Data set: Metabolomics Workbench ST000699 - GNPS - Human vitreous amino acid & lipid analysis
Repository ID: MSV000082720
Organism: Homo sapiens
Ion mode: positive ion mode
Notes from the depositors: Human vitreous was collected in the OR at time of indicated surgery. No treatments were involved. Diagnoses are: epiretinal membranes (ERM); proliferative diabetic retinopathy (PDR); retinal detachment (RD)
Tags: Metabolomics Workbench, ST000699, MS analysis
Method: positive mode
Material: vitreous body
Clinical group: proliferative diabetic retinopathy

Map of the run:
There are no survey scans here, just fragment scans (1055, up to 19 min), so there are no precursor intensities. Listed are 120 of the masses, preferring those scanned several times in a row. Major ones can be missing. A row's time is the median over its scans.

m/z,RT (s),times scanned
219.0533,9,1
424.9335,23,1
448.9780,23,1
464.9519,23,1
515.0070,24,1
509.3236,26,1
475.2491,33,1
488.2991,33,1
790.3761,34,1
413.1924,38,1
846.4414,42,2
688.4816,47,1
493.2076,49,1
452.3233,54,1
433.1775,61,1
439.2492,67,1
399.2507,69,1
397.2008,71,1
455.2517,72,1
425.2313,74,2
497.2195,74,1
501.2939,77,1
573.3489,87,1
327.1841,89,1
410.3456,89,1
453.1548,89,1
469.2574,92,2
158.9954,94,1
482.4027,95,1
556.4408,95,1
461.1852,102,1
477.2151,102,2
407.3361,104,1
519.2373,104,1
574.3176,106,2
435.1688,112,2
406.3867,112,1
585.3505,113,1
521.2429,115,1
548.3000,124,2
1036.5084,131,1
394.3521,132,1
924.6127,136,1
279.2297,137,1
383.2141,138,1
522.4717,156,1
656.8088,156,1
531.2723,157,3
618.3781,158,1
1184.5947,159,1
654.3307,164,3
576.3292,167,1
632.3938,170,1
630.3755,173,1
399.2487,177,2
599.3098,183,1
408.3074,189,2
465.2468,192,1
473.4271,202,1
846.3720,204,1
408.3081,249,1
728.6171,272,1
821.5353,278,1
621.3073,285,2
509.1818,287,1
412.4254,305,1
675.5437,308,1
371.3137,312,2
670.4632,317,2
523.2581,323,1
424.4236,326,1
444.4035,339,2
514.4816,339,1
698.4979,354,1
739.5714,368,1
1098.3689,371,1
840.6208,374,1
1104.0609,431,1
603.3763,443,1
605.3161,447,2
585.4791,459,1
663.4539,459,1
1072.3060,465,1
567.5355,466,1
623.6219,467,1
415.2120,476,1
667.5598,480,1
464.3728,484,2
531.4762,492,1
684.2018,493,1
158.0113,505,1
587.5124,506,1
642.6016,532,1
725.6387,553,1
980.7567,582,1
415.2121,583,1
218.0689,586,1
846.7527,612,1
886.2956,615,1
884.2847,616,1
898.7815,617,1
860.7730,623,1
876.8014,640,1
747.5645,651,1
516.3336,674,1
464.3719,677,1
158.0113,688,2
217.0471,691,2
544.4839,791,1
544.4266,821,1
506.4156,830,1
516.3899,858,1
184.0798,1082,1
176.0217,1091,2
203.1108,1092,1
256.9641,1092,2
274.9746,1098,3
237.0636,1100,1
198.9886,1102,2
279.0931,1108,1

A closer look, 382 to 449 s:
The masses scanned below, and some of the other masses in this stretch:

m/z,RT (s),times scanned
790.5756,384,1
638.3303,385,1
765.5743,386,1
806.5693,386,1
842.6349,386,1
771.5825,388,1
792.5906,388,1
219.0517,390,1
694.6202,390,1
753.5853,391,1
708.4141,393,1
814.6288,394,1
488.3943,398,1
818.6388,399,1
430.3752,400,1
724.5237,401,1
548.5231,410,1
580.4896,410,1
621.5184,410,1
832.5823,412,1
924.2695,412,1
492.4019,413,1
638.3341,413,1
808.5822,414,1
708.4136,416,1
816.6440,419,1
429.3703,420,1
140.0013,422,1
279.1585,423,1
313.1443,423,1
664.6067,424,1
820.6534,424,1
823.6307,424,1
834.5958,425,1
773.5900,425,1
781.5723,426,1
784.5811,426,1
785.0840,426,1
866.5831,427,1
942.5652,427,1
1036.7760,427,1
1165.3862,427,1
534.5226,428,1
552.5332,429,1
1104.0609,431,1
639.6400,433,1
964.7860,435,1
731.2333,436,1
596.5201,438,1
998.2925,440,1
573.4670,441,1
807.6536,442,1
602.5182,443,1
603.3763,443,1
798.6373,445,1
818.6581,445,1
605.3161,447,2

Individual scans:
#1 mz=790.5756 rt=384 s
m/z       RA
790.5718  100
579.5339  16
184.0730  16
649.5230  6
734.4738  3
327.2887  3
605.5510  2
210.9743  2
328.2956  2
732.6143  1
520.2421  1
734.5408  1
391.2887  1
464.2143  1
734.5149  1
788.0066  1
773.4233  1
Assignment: Lipid: PC O-38:7 (C46H80NO7P, [M+H]+).
Annotated peaks:
  790.5718 C46H81NO7P+ (precursor)
  734.5149 C42H73NO7P+ (loss of C4H8)
  649.5230 C43H69O4+
  605.5510 C39H73O4+ (loss of C7H8NO3P)
  579.5339 C37H71O4+
  327.2887 C20H39O3+
  184.0730 C5H15NO4P+

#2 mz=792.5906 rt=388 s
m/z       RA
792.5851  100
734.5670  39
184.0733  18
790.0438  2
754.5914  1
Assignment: Ion formula probably C46H83NO7P+. This scan alone may not settle the call.

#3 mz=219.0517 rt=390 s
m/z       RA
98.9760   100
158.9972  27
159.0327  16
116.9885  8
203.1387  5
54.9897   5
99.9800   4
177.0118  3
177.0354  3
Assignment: Likely metal adduct ion. Estimated probability 0.60.

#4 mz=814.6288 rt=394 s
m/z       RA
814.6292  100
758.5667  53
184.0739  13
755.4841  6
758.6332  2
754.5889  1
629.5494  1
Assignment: Ion formula probably C46H89NO8P+. Estimated probability 0.65.
Annotated peaks:
  814.6292 C46H89NO8P+ (precursor)
  758.5667 C42H81NO8P+ (loss of C4H8)
  184.0739 C5H15NO4P+

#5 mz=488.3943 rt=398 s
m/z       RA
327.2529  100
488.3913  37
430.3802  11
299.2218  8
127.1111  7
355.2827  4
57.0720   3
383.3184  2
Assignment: Ion formula probably C27H54NO6+.
Annotated peaks:
  488.3913 C27H54NO6+ (precursor)
  355.2827 C21H39O4+ (loss of C6H15NO2)
  327.2529 C19H35O4+ (loss of C8H19NO2)
  299.2218 C17H31O4+ (loss of C10H23NO2)
  127.1111 C8H15O+

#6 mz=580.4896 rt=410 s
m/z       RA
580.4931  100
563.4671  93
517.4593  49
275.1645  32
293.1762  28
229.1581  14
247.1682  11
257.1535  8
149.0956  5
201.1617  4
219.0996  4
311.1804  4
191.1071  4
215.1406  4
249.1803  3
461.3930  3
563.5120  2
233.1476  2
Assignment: C35H66NO5+; most likely C35H62O5 as [M+NH4]+. No structure assigned. Estimated probability 0.89.
Annotated peaks:
  580.4931 C35H66NO5+ (precursor)
  563.4671 C35H63O5+ (loss of NH3)
  517.4593 C34H61O3+ (loss of CH5NO2)
  293.1762 C17H25O4+
  275.1645 C17H23O3+
  257.1535 C17H21O2+
  247.1682 C16H23O2+
  229.1581 C16H21O+
  191.1071 C12H15O2+
  149.0956 C10H13O+

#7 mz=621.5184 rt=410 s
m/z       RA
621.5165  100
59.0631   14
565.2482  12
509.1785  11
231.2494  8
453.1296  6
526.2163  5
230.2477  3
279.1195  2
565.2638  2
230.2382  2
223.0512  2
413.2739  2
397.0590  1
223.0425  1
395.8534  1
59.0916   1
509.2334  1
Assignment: Composition C37H69N2O5+; not identified further. This ion alone may not settle the call.

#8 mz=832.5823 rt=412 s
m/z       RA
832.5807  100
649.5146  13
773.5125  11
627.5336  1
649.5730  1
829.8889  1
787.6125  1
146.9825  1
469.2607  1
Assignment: C46H84NNaO8P+; most likely C46H84NO8P as [M+Na]+. No structure assigned. Estimated probability 0.80. Class: Glycerophospholipids.
Annotated peaks:
  832.5807 C46H84NNaO8P+ (precursor)
  773.5125 C43H75NaO8P+ (loss of C3H9N)
  146.9825 C2H5NaO4P+

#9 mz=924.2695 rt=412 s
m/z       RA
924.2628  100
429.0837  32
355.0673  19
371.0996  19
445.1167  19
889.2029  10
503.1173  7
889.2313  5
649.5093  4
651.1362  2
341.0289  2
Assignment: Likely siloxane background ion. Estimated probability 0.95.

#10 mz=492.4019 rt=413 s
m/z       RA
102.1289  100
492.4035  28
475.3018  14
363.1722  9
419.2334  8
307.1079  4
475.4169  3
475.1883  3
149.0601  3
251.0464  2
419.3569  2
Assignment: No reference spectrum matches. Tentative formulas, best first: C30H54NO4+ 0.12. Fragments with one fitting formula: 102.1289 C6H16N+.

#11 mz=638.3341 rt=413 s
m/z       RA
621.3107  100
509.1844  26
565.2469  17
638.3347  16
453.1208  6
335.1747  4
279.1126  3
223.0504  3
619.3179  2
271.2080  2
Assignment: Ion formula probably C33H54NO7P2+. Estimated probability 0.59.
Annotated peaks:
  638.3347 C33H54NO7P2+ (precursor)
  621.3107 C33H51O7P2+ (loss of NH3)
  565.2469 C29H43O7P2+ (loss of C4H11N)
  509.1844 C25H35O7P2+ (loss of C8H19N)
  453.1208 C21H27O7P2+ (loss of C12H27N)
Chance of each structure for C33H50O7P2 [M+NH4]+:
  CC(C)(C)c1ccc(OP2OCC3(CO2)COP(=O)(Oc2ccc(C(C)(C)C)cc2C(C)(C)C)OC3)c(C(C)(C)C)c1 22%
  other 78%

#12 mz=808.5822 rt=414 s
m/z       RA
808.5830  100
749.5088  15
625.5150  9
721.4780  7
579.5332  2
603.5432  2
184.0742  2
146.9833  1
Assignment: Probably PC 36:2, C44H84NO8P, as [M+Na]+. Estimated probability 0.82.
Annotated peaks:
  808.5830 C44H84NNaO8P+ (precursor)
  749.5088 C41H75NaO8P+ (loss of C3H9N)
  721.4780 C39H71NaO8P+ (loss of C5H13N)
  146.9833 C4H4O4P+

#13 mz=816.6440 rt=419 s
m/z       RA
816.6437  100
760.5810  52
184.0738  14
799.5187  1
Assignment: C46H91NO8P+; most likely C46H90NO8P as [M+H]+. No structure assigned. Estimated probability 0.89. Class: Glycerophospholipids.
Annotated peaks:
  816.6437 C46H91NO8P+ (precursor)
  760.5810 C42H83NO8P+ (loss of C4H8)
  184.0738 C5H15NO4P+

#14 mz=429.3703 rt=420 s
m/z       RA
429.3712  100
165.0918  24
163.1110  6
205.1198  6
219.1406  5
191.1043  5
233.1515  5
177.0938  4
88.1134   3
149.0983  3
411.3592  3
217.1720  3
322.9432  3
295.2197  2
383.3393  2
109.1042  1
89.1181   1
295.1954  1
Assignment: Ion formula probably C29H49O2+. This scan alone may not settle the call.

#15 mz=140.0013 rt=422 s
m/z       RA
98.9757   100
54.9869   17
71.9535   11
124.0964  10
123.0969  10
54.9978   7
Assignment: Likely inorganic or metal-containing ion. Estimated probability 0.80.

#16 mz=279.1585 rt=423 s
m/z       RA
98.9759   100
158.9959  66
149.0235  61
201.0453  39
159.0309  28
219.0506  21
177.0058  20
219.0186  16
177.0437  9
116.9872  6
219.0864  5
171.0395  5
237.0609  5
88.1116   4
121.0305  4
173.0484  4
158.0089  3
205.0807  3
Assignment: Likely calcium adduct ion: CaC10H27N2O4+. Estimated probability 0.73.

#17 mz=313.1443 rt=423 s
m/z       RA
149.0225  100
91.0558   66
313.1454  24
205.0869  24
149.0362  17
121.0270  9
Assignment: Likely Benzyl butyl phthalate, CCCCOC(=O)c1ccccc1C(=O)OCc1ccccc1 or a close isomer (C19H20O4, [M+H]+). This scan alone may not settle the call. Estimated probability 0.77.
Annotated peaks:
  313.1454 C19H21O4+ (precursor)
  205.0869 C12H13O3+ (loss of C7H8O)
  149.0225 C8H5O3+ (loss of C11H16O)

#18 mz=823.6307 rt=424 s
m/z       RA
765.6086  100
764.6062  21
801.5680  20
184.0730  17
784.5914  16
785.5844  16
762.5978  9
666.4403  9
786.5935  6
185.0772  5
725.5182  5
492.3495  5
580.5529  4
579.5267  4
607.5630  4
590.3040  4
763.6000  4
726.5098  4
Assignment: Ion formula probably C47H88N2O7P+.
Annotated peaks:
  765.6086 C45H84NO6P+•
  764.6062 C46H85O6P+•
  725.5182 C40H74N2O7P+ (loss of C7H14)
  607.5630 C39H75O4+
  184.0730 C5H15NO4P+

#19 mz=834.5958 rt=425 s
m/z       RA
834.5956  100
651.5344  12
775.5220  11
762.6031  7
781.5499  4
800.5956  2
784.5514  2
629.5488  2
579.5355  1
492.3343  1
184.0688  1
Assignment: Ion formula probably C46H86NNaO8P+. Estimated probability 0.61. Class: Glycerophospholipids.
Annotated peaks:
  834.5956 C46H86NNaO8P+ (precursor)
  775.5220 C43H77NaO8P+ (loss of C3H9N)

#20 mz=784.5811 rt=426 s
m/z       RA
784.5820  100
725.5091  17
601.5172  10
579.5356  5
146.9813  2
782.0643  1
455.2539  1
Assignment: Ion formula probably C42H84NNaO8P+. Estimated probability 0.63. Class: Glycerophospholipids.
Annotated peaks:
  784.5820 C42H84NNaO8P+ (precursor)
  725.5091 C39H75NaO8P+ (loss of C3H9N)
  146.9813 C2H5NaO4P+

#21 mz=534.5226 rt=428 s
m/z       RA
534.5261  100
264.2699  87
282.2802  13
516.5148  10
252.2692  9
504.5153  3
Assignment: Composition C35H68NO2+; not identified further. Estimated probability 1.00. Class: Sphingolipids.
Annotated peaks:
  534.5261 C35H68NO2+ (precursor)
  516.5148 C35H66NO+ (loss of H2O)
  282.2802 C18H36NO+
  264.2699 C18H34N+
  252.2692 C17H34N+

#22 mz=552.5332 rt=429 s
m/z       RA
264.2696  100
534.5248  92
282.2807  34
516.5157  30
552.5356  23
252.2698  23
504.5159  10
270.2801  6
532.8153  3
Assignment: Level 3: Cer 18:1;O2/17:0 | C35H69NO3 | [M+H]+.
Annotated peaks:
  552.5356 C35H70NO3+ (precursor)
  534.5248 C35H68NO2+ (loss of H2O)
  516.5157 C35H66NO+ (loss of 2 H2O)
  504.5159 C34H66NO+ (loss of CH4O2)
  282.2807 C18H36NO+
  270.2801 C17H36NO+
  264.2696 C18H34N+
  252.2698 C17H34N+

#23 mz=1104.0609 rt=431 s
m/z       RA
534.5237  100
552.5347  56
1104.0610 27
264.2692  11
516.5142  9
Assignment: Elutes with scan 22, and the two masses fit one molecule, C35H69NO3, as [M+H]+ there and [2M+H]+ here. That would make the ion C70H139N2O6+.

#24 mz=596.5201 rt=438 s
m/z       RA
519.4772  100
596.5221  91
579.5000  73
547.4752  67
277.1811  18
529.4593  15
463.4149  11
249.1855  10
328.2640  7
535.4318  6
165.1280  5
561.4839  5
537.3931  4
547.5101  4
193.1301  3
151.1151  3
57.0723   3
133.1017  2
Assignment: Ion formula probably C36H70NO5+. Estimated probability 0.62.
Annotated peaks:
  596.5221 C36H70NO5+ (precursor)
  579.5000 C36H67O5+ (loss of NH3)
  547.4752 C35H63O4+
  529.4593 C35H61O3+
  519.4772 C34H63O3+ (loss of C2H7NO2)
  463.4149 C30H55O3+ (loss of C6H15NO2)
  277.1811 C17H25O3+
  249.1855 C16H25O2+
  165.1280 C11H17O+

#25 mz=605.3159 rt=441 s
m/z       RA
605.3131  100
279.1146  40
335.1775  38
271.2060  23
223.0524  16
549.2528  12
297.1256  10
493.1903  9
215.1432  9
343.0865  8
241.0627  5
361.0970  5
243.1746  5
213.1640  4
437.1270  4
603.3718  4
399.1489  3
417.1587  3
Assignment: Level 3: C33H50O6P2 | [M+H]+ | Bis (2,4-di-tert-butylphenyl) pentaerythritol diphosphite or isomer | CC(C)(C)c1ccc(OP2OCC3(CO2)COP(Oc2ccc(C(C)(C)C)cc2C(C)(C)C)OC3)c(C(C)(C)C)c1.
Annotated peaks:
  605.3131 C33H51O6P2+ (precursor)
  335.1775 C19H28O3P+
  279.1146 C15H20O3P+
  271.2060 C19H27O+
  243.1746 C17H23O+
  223.0524 C11H12O3P+
  215.1432 C15H19O+
  213.1640 C16H21+

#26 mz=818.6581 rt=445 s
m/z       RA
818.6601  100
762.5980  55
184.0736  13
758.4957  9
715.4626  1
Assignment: C46H93NO8P+; most likely C46H92NO8P as [M+H]+. No structure assigned. Estimated probability 0.92. Class: Glycerophospholipids.
Annotated peaks:
  818.6601 C46H93NO8P+ (precursor)
  762.5980 C42H85NO8P+ (loss of C4H8)
  184.0736 C5H15NO4P+

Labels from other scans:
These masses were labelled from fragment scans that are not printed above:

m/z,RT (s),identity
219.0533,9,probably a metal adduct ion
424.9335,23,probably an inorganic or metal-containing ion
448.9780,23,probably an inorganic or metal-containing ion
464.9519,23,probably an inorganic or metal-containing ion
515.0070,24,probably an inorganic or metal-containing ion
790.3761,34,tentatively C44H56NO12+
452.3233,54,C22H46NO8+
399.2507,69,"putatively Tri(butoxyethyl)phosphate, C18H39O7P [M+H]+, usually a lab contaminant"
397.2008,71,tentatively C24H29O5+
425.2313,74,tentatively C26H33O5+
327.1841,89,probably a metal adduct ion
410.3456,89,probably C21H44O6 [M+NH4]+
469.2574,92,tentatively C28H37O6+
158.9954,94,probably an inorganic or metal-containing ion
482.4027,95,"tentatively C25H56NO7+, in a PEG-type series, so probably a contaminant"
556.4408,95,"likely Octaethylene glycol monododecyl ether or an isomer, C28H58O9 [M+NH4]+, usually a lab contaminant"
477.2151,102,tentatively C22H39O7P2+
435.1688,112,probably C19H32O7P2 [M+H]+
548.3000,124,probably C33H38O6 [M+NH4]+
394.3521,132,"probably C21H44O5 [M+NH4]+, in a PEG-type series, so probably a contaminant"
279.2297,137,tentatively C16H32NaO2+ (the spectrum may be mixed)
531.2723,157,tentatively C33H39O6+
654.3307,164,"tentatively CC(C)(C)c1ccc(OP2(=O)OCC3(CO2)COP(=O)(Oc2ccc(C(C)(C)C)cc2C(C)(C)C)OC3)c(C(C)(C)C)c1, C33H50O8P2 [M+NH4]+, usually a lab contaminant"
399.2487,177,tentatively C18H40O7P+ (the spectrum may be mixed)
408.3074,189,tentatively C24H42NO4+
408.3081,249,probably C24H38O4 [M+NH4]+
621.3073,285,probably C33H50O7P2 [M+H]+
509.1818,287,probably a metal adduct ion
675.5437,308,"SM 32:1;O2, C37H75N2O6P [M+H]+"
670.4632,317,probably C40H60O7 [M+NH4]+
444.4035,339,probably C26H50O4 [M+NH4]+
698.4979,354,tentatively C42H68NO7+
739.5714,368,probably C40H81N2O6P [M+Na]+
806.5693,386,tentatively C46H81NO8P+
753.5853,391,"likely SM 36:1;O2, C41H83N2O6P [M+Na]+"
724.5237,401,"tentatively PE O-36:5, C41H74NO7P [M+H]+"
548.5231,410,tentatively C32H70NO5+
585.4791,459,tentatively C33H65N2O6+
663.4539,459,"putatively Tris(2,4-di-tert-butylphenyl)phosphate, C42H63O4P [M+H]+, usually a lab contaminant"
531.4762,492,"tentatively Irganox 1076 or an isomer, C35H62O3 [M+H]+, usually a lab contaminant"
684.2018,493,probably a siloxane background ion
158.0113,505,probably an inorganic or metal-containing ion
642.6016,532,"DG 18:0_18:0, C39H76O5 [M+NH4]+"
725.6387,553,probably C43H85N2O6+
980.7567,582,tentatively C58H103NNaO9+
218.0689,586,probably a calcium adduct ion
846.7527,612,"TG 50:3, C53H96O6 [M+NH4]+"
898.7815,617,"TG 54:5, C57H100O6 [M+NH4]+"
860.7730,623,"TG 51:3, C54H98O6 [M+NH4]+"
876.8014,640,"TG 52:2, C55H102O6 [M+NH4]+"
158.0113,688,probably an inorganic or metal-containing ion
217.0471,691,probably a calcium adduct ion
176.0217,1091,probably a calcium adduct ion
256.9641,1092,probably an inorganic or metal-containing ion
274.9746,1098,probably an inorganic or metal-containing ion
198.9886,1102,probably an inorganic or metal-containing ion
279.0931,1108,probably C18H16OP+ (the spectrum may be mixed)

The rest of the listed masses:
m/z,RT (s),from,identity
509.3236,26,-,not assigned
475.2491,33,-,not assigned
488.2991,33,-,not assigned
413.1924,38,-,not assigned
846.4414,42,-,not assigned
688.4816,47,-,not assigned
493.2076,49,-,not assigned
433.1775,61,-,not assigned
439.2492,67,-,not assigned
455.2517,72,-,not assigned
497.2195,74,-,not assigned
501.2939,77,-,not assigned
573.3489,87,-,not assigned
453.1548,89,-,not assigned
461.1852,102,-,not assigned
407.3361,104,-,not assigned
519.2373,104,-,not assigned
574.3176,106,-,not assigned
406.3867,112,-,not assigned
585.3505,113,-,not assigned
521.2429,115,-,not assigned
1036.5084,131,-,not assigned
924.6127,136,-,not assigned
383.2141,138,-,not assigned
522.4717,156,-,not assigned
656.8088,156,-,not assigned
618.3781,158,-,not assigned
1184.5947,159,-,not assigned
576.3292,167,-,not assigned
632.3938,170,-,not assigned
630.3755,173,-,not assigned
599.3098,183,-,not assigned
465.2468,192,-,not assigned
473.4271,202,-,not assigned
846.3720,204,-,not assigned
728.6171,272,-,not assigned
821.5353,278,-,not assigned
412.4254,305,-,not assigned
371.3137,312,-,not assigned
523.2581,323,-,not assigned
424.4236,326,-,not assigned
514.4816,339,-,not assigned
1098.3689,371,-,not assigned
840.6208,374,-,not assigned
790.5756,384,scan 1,"PC O-38:7, C46H80NO7P [M+H]+"
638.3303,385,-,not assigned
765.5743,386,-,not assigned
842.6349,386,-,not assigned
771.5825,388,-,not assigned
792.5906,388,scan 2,tentatively C46H83NO7P+
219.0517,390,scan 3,probably a metal adduct ion
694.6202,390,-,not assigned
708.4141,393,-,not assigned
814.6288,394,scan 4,tentatively C46H89NO8P+
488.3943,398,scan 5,tentatively C27H54NO6+
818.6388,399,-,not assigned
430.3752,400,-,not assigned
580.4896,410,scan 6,probably C35H62O5 [M+NH4]+
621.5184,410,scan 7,probably C37H69N2O5+
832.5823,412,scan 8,probably C46H84NO8P [M+Na]+
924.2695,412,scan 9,probably a siloxane background ion
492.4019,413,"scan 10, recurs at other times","not assigned (perhaps background, or a peak's tail)"
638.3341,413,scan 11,tentatively C33H54NO7P2+
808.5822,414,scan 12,"likely PC 36:2, C44H84NO8P [M+Na]+"
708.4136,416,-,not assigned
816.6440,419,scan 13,probably C46H90NO8P [M+H]+
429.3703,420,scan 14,tentatively C29H49O2+
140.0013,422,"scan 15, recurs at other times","probably an inorganic or metal-containing ion (perhaps background, or a peak's tail)"
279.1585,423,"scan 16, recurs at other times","probably a calcium adduct ion (perhaps background, or a peak's tail)"
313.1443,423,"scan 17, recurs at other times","likely Benzyl butyl phthalate or an isomer, C19H20O4 [M+H]+, usually a lab contaminant (perhaps background, or a peak's tail)"
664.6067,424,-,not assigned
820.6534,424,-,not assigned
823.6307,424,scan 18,tentatively C47H88N2O7P+
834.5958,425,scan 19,tentatively C46H86NNaO8P+
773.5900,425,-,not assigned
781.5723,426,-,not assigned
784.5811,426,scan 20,tentatively C42H84NNaO8P+
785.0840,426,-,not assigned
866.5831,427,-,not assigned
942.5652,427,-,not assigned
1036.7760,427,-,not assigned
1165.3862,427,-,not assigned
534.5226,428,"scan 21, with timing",probably [M+H-H2O]+ of the molecule that gives 552.5332 (Cer 18:1;O2/17:0)
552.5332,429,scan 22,"Cer 18:1;O2/17:0, C35H69NO3 [M+H]+"
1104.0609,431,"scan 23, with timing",probably [2M+H]+ of the molecule that gives 552.5332 (Cer 18:1;O2/17:0)
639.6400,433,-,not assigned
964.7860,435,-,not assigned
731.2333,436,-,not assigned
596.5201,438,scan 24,tentatively C36H70NO5+
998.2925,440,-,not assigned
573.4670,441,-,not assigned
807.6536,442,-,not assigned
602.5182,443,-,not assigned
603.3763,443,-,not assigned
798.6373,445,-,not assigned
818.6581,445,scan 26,probably C46H92NO8P [M+H]+
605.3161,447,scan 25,"tentatively Bis (2,4-di-tert-butylphenyl) pentaerythritol diphosphite or an isomer, C33H50O6P2 [M+H]+, usually a lab contaminant"
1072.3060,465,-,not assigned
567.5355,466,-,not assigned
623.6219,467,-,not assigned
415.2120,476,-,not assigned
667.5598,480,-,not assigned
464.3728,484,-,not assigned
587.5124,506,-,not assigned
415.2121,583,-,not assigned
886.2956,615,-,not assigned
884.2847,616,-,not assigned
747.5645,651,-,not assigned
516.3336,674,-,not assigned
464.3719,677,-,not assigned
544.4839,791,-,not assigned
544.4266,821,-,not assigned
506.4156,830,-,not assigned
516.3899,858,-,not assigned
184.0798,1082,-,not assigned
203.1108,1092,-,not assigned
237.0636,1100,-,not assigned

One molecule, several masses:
- At 429 s, 3 masses probably come from one molecule, Cer 18:1;O2/17:0 (C35H69NO3): 552.5332 [M+H]+, 534.5226 [M+H-H2O]+ and 1104.0609 [2M+H]+.